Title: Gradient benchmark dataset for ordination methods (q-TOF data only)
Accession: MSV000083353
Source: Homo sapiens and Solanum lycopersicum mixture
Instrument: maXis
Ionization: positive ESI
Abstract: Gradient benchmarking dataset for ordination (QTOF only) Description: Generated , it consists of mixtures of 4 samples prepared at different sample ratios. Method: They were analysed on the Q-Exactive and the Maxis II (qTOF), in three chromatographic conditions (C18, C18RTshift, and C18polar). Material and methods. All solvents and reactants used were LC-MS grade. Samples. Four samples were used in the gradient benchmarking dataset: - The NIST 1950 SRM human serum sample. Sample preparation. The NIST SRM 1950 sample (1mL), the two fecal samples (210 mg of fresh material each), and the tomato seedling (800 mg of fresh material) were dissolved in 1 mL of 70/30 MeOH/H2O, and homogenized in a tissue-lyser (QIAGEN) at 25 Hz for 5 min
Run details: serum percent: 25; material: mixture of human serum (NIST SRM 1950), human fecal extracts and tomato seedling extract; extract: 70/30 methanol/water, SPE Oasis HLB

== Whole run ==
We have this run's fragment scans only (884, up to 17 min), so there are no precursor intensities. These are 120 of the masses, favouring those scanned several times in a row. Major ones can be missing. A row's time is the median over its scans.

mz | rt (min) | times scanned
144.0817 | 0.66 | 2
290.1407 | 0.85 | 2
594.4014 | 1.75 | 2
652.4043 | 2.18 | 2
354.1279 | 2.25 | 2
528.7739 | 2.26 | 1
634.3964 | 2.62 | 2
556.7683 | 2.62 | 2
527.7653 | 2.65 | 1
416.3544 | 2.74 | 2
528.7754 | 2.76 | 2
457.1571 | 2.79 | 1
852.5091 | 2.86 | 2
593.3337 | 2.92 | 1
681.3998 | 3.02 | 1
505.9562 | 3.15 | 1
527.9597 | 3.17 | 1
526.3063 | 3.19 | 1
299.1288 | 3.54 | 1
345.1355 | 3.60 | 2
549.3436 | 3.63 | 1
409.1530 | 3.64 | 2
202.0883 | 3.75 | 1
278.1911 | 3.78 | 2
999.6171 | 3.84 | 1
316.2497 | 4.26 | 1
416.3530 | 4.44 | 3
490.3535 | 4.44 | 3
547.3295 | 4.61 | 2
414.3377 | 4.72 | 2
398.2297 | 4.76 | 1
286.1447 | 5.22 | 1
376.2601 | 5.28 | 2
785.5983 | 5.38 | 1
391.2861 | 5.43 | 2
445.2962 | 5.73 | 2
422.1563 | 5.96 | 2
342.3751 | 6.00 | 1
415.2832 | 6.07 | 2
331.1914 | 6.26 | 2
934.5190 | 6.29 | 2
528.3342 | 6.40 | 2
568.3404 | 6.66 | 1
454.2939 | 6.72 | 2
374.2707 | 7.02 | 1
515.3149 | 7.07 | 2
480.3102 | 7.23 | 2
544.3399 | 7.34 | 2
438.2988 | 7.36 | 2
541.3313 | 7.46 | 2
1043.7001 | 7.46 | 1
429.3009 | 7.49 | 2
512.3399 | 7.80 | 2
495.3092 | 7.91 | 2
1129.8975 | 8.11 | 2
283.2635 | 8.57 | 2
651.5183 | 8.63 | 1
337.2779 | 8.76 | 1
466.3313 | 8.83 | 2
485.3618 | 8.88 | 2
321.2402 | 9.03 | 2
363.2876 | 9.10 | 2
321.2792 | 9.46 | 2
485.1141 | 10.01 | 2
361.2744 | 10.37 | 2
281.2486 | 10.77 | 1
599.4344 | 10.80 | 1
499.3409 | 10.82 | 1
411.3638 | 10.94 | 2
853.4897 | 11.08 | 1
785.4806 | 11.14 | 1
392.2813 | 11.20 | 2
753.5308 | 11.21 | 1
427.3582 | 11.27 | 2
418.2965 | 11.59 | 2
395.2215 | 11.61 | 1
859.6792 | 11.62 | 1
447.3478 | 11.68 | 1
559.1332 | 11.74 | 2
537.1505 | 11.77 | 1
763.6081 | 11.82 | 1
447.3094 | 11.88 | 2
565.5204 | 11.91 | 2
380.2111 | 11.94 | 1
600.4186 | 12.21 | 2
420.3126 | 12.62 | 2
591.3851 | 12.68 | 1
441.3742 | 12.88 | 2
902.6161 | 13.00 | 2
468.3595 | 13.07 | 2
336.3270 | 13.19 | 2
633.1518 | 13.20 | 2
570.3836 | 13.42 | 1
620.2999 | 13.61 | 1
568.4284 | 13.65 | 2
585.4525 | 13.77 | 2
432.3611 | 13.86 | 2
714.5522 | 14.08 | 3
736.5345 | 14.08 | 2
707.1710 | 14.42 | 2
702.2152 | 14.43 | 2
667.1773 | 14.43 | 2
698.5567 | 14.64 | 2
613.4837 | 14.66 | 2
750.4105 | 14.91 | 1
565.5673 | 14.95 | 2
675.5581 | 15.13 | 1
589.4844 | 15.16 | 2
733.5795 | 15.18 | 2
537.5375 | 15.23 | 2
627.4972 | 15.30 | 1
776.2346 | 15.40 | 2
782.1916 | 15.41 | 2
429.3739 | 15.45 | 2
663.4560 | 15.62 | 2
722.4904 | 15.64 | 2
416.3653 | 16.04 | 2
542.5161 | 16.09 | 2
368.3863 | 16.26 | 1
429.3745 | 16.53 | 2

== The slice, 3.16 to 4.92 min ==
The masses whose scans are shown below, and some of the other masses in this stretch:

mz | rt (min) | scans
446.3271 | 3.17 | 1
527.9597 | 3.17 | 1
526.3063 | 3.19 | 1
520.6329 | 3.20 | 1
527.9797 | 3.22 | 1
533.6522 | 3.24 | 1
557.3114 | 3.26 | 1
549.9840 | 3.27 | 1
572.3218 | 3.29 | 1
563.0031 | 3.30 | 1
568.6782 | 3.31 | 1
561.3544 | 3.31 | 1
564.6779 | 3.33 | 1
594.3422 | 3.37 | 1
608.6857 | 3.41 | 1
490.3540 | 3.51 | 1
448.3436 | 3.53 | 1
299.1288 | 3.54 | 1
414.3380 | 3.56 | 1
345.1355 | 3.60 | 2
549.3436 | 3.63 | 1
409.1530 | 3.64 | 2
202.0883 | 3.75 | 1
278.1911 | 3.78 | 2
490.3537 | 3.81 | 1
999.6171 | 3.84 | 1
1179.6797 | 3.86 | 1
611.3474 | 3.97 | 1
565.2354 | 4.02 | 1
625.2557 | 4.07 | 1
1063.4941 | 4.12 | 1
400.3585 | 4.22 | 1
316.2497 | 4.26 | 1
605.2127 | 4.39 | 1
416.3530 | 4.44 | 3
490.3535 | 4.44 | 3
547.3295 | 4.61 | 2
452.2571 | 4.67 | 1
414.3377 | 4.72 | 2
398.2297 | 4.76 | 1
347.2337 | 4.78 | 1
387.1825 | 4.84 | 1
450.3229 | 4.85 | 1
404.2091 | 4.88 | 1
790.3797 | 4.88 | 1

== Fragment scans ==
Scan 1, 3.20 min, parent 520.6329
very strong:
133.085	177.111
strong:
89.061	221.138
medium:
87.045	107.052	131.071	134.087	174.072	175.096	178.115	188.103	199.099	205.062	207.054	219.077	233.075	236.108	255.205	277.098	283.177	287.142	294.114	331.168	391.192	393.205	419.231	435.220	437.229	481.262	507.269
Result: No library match. No formula scored well. Low-mass fragments fit 131.071 C6H11O3+, 89.061 C4H9O2+, 87.045 C4H7O2+. Possible markers: 89.061 (polyethylene glycol unit).

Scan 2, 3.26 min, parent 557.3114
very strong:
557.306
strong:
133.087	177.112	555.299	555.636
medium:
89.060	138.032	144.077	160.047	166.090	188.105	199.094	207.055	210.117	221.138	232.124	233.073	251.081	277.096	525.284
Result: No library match. No formula scored well. Losses from the precursor: CH4O to 525.284. Low-mass fragments fit 144.077 C5H10N3O2+, 133.087 C6H13O3+, 89.060 C4H9O2+. Possible markers: 133.087 (polyethylene glycol unit), 89.060 (polyethylene glycol unit).

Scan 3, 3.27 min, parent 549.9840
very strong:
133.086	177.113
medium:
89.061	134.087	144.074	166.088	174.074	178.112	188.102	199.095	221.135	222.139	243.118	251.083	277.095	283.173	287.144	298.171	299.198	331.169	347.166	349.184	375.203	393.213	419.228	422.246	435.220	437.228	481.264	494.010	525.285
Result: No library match. No formula scored well. Low-mass fragments fit 133.086 C6H13O3+, 89.061 C4H9O2+. Possible markers: 133.086 (polyethylene glycol unit), 89.061 (polyethylene glycol unit).

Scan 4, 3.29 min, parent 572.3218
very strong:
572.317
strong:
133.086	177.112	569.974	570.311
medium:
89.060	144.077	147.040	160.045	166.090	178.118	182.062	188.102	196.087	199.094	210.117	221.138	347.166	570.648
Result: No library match. No formula scored well. Low-mass fragments fit 144.077 C5H10N3O2+, 133.086 C6H13O3+, 89.060 C4H9O2+. Possible markers: 133.086 (polyethylene glycol unit), 89.060 (polyethylene glycol unit).

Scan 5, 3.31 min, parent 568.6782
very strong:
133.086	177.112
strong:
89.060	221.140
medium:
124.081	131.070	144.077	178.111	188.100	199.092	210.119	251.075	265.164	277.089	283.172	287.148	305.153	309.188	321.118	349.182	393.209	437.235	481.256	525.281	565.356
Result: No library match. No formula scored well. Low-mass fragments fit 144.077 C5H10N3O2+, 89.060 C4H9O2+. Possible markers: 89.060 (polyethylene glycol unit).

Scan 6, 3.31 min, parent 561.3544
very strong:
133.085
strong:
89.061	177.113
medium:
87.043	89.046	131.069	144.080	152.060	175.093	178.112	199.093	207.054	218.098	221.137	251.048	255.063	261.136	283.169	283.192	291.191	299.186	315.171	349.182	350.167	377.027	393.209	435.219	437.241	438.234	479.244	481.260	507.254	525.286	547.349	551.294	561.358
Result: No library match. No formula scored well. Low-mass fragments fit 144.080 C10H10N+, 89.061 C4H9O2+. Possible markers: 89.061 (polyethylene glycol unit).

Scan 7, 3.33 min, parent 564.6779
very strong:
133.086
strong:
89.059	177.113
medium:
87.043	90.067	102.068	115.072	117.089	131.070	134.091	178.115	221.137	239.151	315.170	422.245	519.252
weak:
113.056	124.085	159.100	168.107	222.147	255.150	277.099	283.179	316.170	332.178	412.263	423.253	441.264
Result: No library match. No formula scored well. Low-mass fragments fit 89.059 C4H9O2+, 87.043 C4H7O2+. Possible markers: 89.059 (polyethylene glycol unit).

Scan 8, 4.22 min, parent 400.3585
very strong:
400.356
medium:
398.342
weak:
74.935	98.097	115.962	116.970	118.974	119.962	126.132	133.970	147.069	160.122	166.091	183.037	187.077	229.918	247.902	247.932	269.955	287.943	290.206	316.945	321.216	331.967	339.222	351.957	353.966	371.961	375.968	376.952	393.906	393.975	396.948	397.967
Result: Ion formula probably C27H46NO+.

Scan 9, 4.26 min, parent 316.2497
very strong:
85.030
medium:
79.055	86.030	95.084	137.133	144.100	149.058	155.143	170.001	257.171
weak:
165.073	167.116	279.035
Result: The ion is C17H34NO4+. A better scan would help confirm this. Much of the strong signal is not assigned to this ion.

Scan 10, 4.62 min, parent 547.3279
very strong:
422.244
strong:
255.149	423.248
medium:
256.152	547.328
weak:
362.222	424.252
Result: Likely formula C32H42N4O4 ([M+H]+, ion C32H43N4O4+). Confidence 0.80. Class: Tetrapyrroles and derivatives.
Peaks: m/z 547.328 C32H43N4O4+ (precursor) | m/z 422.244 C25H32N3O3+ (C7H11NO lost) | m/z 255.149 C16H19N2O+

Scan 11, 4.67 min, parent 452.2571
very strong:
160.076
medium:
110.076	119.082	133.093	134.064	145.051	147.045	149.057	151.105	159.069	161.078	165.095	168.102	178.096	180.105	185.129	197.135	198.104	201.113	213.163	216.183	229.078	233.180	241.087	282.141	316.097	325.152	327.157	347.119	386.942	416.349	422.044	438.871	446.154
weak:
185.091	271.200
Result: Ion formula probably C26H34N3O4+. A better scan would help confirm this. Confidence 0.79.
Peaks: m/z 241.087 C15H13O3+ | m/z 201.113 C10H17O4+ | m/z 198.104 C12H12N3+ | m/z 185.129 C9H17N2O2+ | m/z 185.091 C8H13N2O3+ | m/z 168.102 C9H14NO2+ | m/z 160.076 C10H10NO+ | m/z 149.057 C4H9N2O4+ | m/z 147.045 C9H7O2+ | m/z 145.051 C6H9O4+ | m/z 119.082 C4H11N2O2+

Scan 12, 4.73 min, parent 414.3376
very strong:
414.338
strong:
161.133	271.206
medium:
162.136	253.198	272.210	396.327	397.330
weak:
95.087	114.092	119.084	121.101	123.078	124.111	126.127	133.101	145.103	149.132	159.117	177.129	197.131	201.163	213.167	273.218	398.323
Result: Tentatively Solasodine, CC1CCC2(NC1)OC1CC3C4CC=C5CC(O)CCC5(C)C4CCC3(C)C1C2C (C27H43NO2, [M+H]+). Confidence 0.60. Class: Steroids and steroid derivatives.
Candidates for C27H43NO2 [M+H]+, with the chance of each: Solasodine, CC1CCC2(NC1)OC1CC3C4CC=C5CC(O)CCC5(C)C4CCC3(C)C1C2C, p=0.60 | CC1CCC2(NC1)OC1CC3C4CCC5CCC=C(O)C5(C)C4CCC3(C)C1C2C, p=0.06 | something else, p=0.34
Peaks: m/z 414.338 C27H44NO2+ (precursor) | m/z 396.327 C27H42NO+ (H2O lost) | m/z 271.206 C19H27O+ (C8H17NO lost) | m/z 161.133 C12H17+ | m/z 159.117 C12H15+ | m/z 149.132 C11H17+ | m/z 126.127 C8H16N+ | m/z 114.092 C6H12NO+

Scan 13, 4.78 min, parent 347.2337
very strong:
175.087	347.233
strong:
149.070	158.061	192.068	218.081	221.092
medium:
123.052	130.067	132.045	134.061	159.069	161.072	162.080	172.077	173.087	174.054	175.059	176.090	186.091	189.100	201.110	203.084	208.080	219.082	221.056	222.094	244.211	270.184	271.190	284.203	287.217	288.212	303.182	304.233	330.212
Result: Likely formula C20H30N2O3 ([M+H]+, ion C20H31N2O3+). Confidence 0.85.
Peaks: m/z 347.233 C20H31N2O3+ (precursor) | m/z 221.092 C11H13N2O3+ (C9H18 lost) | m/z 218.081 C12H12NO3+ (C8H19N lost) | m/z 186.091 C12H12NO+ (C8H19NO2 lost) | m/z 175.087 C10H11N2O+ (C10H20O2 lost) | m/z 174.054 C10H8NO2+ (C10H23NO lost) | m/z 162.080 C9H10N2O+• | m/z 161.072 C9H9N2O+ (C11H22O2 lost) | m/z 158.061 C10H8NO+ (C10H23NO2 lost) | m/z 149.070 C8H9N2O+ (C12H22O2 lost) | m/z 132.045 C8H6NO+

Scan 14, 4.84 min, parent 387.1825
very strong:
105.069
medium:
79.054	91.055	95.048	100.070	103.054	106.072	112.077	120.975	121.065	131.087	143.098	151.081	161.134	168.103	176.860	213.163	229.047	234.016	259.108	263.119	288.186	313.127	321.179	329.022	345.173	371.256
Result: Ion formula probably C22H27O6+.

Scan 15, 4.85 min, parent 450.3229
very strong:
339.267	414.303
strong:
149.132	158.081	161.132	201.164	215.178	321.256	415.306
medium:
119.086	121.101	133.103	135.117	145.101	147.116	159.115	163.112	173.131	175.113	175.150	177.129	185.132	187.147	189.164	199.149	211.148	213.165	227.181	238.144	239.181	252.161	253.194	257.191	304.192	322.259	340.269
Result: Tentatively Glycoursodeoxycholic acid, CC(CCC(=O)NCC(=O)O)C1CCC2C3C(O)CC4CC(O)CCC4(C)C3CCC12C (C26H43NO5, [M+H]+). Confidence 0.68. Class: Steroids and steroid derivatives.
Candidates for C26H43NO5 [M+H]+, with the chance of each: Glycoursodeoxycholic acid, CC(CCC(=O)NCC(=O)O)C1CCC2C3C(O)CC4CC(O)CCC4(C)C3CCC12C, p=0.68 | glycodeoxycholic acid, CC(CCC(=O)NCC(=O)O)C1CCC2C3CCC4CC(O)CCC4(C)C3CC(O)C12C, p=0.03 | something else, p=0.29
Peaks: m/z 414.303 C26H40NO3+ (2 H2O lost) | m/z 339.267 C24H35O+ | m/z 304.192 C18H26NO3+ (C8H18O2 lost) | m/z 257.191 C18H25O+ (C8H19NO4 lost) | m/z 252.161 C14H22NO3+ (C12H22O2 lost) | m/z 239.181 C18H23+ | m/z 238.144 C13H20NO3+ | m/z 227.181 C17H23+ | m/z 213.165 C16H21+ | m/z 211.148 C16H19+ | m/z 201.164 C15H21+ | m/z 199.149 C15H19+ | m/z 189.164 C14H21+ | m/z 185.132 C14H17+ | m/z 175.113 C12H15O+ | m/z 163.112 C11H15O+ | m/z 158.081 C7H12NO3+ | m/z 147.116 C11H15+ | m/z 145.101 C11H13+ | m/z 135.117 C10H15+ | m/z 121.101 C9H13+ | m/z 119.086 C9H11+

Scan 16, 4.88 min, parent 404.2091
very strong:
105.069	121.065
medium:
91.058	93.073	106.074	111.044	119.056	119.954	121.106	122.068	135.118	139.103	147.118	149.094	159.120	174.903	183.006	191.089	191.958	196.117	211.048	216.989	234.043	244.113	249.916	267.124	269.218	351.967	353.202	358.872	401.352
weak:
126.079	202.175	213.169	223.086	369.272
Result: Likely formula C23H25N5O2 ([M+H]+, ion C23H26N5O2+). Confidence 0.78.
Peaks: m/z 267.124 C15H15N4O+ (C8H11NO lost) | m/z 244.113 C18H14N+ (C5H12N4O2 lost) | m/z 223.086 C14H11N2O+ (C9H15N3O lost) | m/z 147.118 C11H15+ | m/z 135.118 C10H15+ | m/z 121.065 C8H9O+ | m/z 111.044 C6H7O2+ | m/z 105.069 C8H9+

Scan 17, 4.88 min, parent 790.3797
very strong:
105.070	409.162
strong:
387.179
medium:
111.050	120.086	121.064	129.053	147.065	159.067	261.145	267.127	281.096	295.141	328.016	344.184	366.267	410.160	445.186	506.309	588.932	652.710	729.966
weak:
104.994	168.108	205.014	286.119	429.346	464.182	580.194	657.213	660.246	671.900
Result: Ion formula probably C44H56NO12+. This ion alone may not settle the call. Confidence 0.63.
Peaks: m/z 660.246 C36H38NO11+ (C8H18O lost) | m/z 445.186 C24H29O8+ | m/z 410.160 C23H24NO6+ | m/z 409.162 C31H21O+ | m/z 387.179 C22H27O6+ | m/z 366.267 C21H36NO4+ | m/z 281.096 C21H13O+ | m/z 267.127 C17H17NO2+• | m/z 147.065 C6H11O4+ | m/z 105.070 C8H9+

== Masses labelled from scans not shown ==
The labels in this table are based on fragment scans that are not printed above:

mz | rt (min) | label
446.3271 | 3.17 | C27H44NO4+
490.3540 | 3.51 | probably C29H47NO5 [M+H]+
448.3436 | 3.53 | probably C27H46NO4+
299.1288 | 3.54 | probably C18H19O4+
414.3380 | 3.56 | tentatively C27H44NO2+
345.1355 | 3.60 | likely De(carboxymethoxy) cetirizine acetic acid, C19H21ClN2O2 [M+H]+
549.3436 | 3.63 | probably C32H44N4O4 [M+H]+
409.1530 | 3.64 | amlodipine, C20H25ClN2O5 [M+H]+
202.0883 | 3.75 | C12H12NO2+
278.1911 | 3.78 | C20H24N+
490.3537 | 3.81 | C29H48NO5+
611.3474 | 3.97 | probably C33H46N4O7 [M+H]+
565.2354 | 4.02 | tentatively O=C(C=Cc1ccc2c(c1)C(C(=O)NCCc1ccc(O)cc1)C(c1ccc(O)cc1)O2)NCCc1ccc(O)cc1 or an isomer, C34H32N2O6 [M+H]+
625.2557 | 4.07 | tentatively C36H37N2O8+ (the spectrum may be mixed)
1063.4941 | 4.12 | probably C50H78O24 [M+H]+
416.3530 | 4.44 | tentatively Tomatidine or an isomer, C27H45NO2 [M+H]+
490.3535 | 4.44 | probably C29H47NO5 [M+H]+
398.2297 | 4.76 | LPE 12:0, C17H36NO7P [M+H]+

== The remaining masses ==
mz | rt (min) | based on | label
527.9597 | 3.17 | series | likely a PEG-type polymer or detergent, in a series with steps of C2H4O
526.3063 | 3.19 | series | likely a PEG-type polymer or detergent, in a series with steps of C2H4O
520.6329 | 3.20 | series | likely a PEG-type polymer or detergent, in a series with steps of C2H4O
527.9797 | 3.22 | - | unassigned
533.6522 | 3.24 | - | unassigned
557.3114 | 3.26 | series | likely a PEG-type polymer or detergent, in a series with steps of C2H4O
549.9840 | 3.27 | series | likely a PEG-type polymer or detergent, in a series with steps of C2H4O
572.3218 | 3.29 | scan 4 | unassigned
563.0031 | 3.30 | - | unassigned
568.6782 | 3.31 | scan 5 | unassigned
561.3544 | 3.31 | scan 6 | unassigned
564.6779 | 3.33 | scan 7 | unassigned
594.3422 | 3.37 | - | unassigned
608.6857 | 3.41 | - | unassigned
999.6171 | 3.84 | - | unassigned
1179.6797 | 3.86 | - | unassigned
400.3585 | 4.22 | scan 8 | tentatively C27H46NO+
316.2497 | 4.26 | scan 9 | probably C17H34NO4+ (the spectrum may be mixed)
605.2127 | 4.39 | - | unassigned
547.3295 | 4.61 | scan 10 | probably C32H42N4O4 [M+H]+
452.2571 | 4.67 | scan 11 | tentatively C26H34N3O4+
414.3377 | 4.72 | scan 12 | tentatively Solasodine, C27H43NO2 [M+H]+
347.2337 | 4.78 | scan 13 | probably C20H30N2O3 [M+H]+
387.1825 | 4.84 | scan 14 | tentatively C22H27O6+
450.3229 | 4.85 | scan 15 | tentatively Glycoursodeoxycholic acid, C26H43NO5 [M+H]+
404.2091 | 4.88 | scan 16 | probably C23H25N5O2 [M+H]+
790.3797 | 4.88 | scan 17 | tentatively C44H56NO12+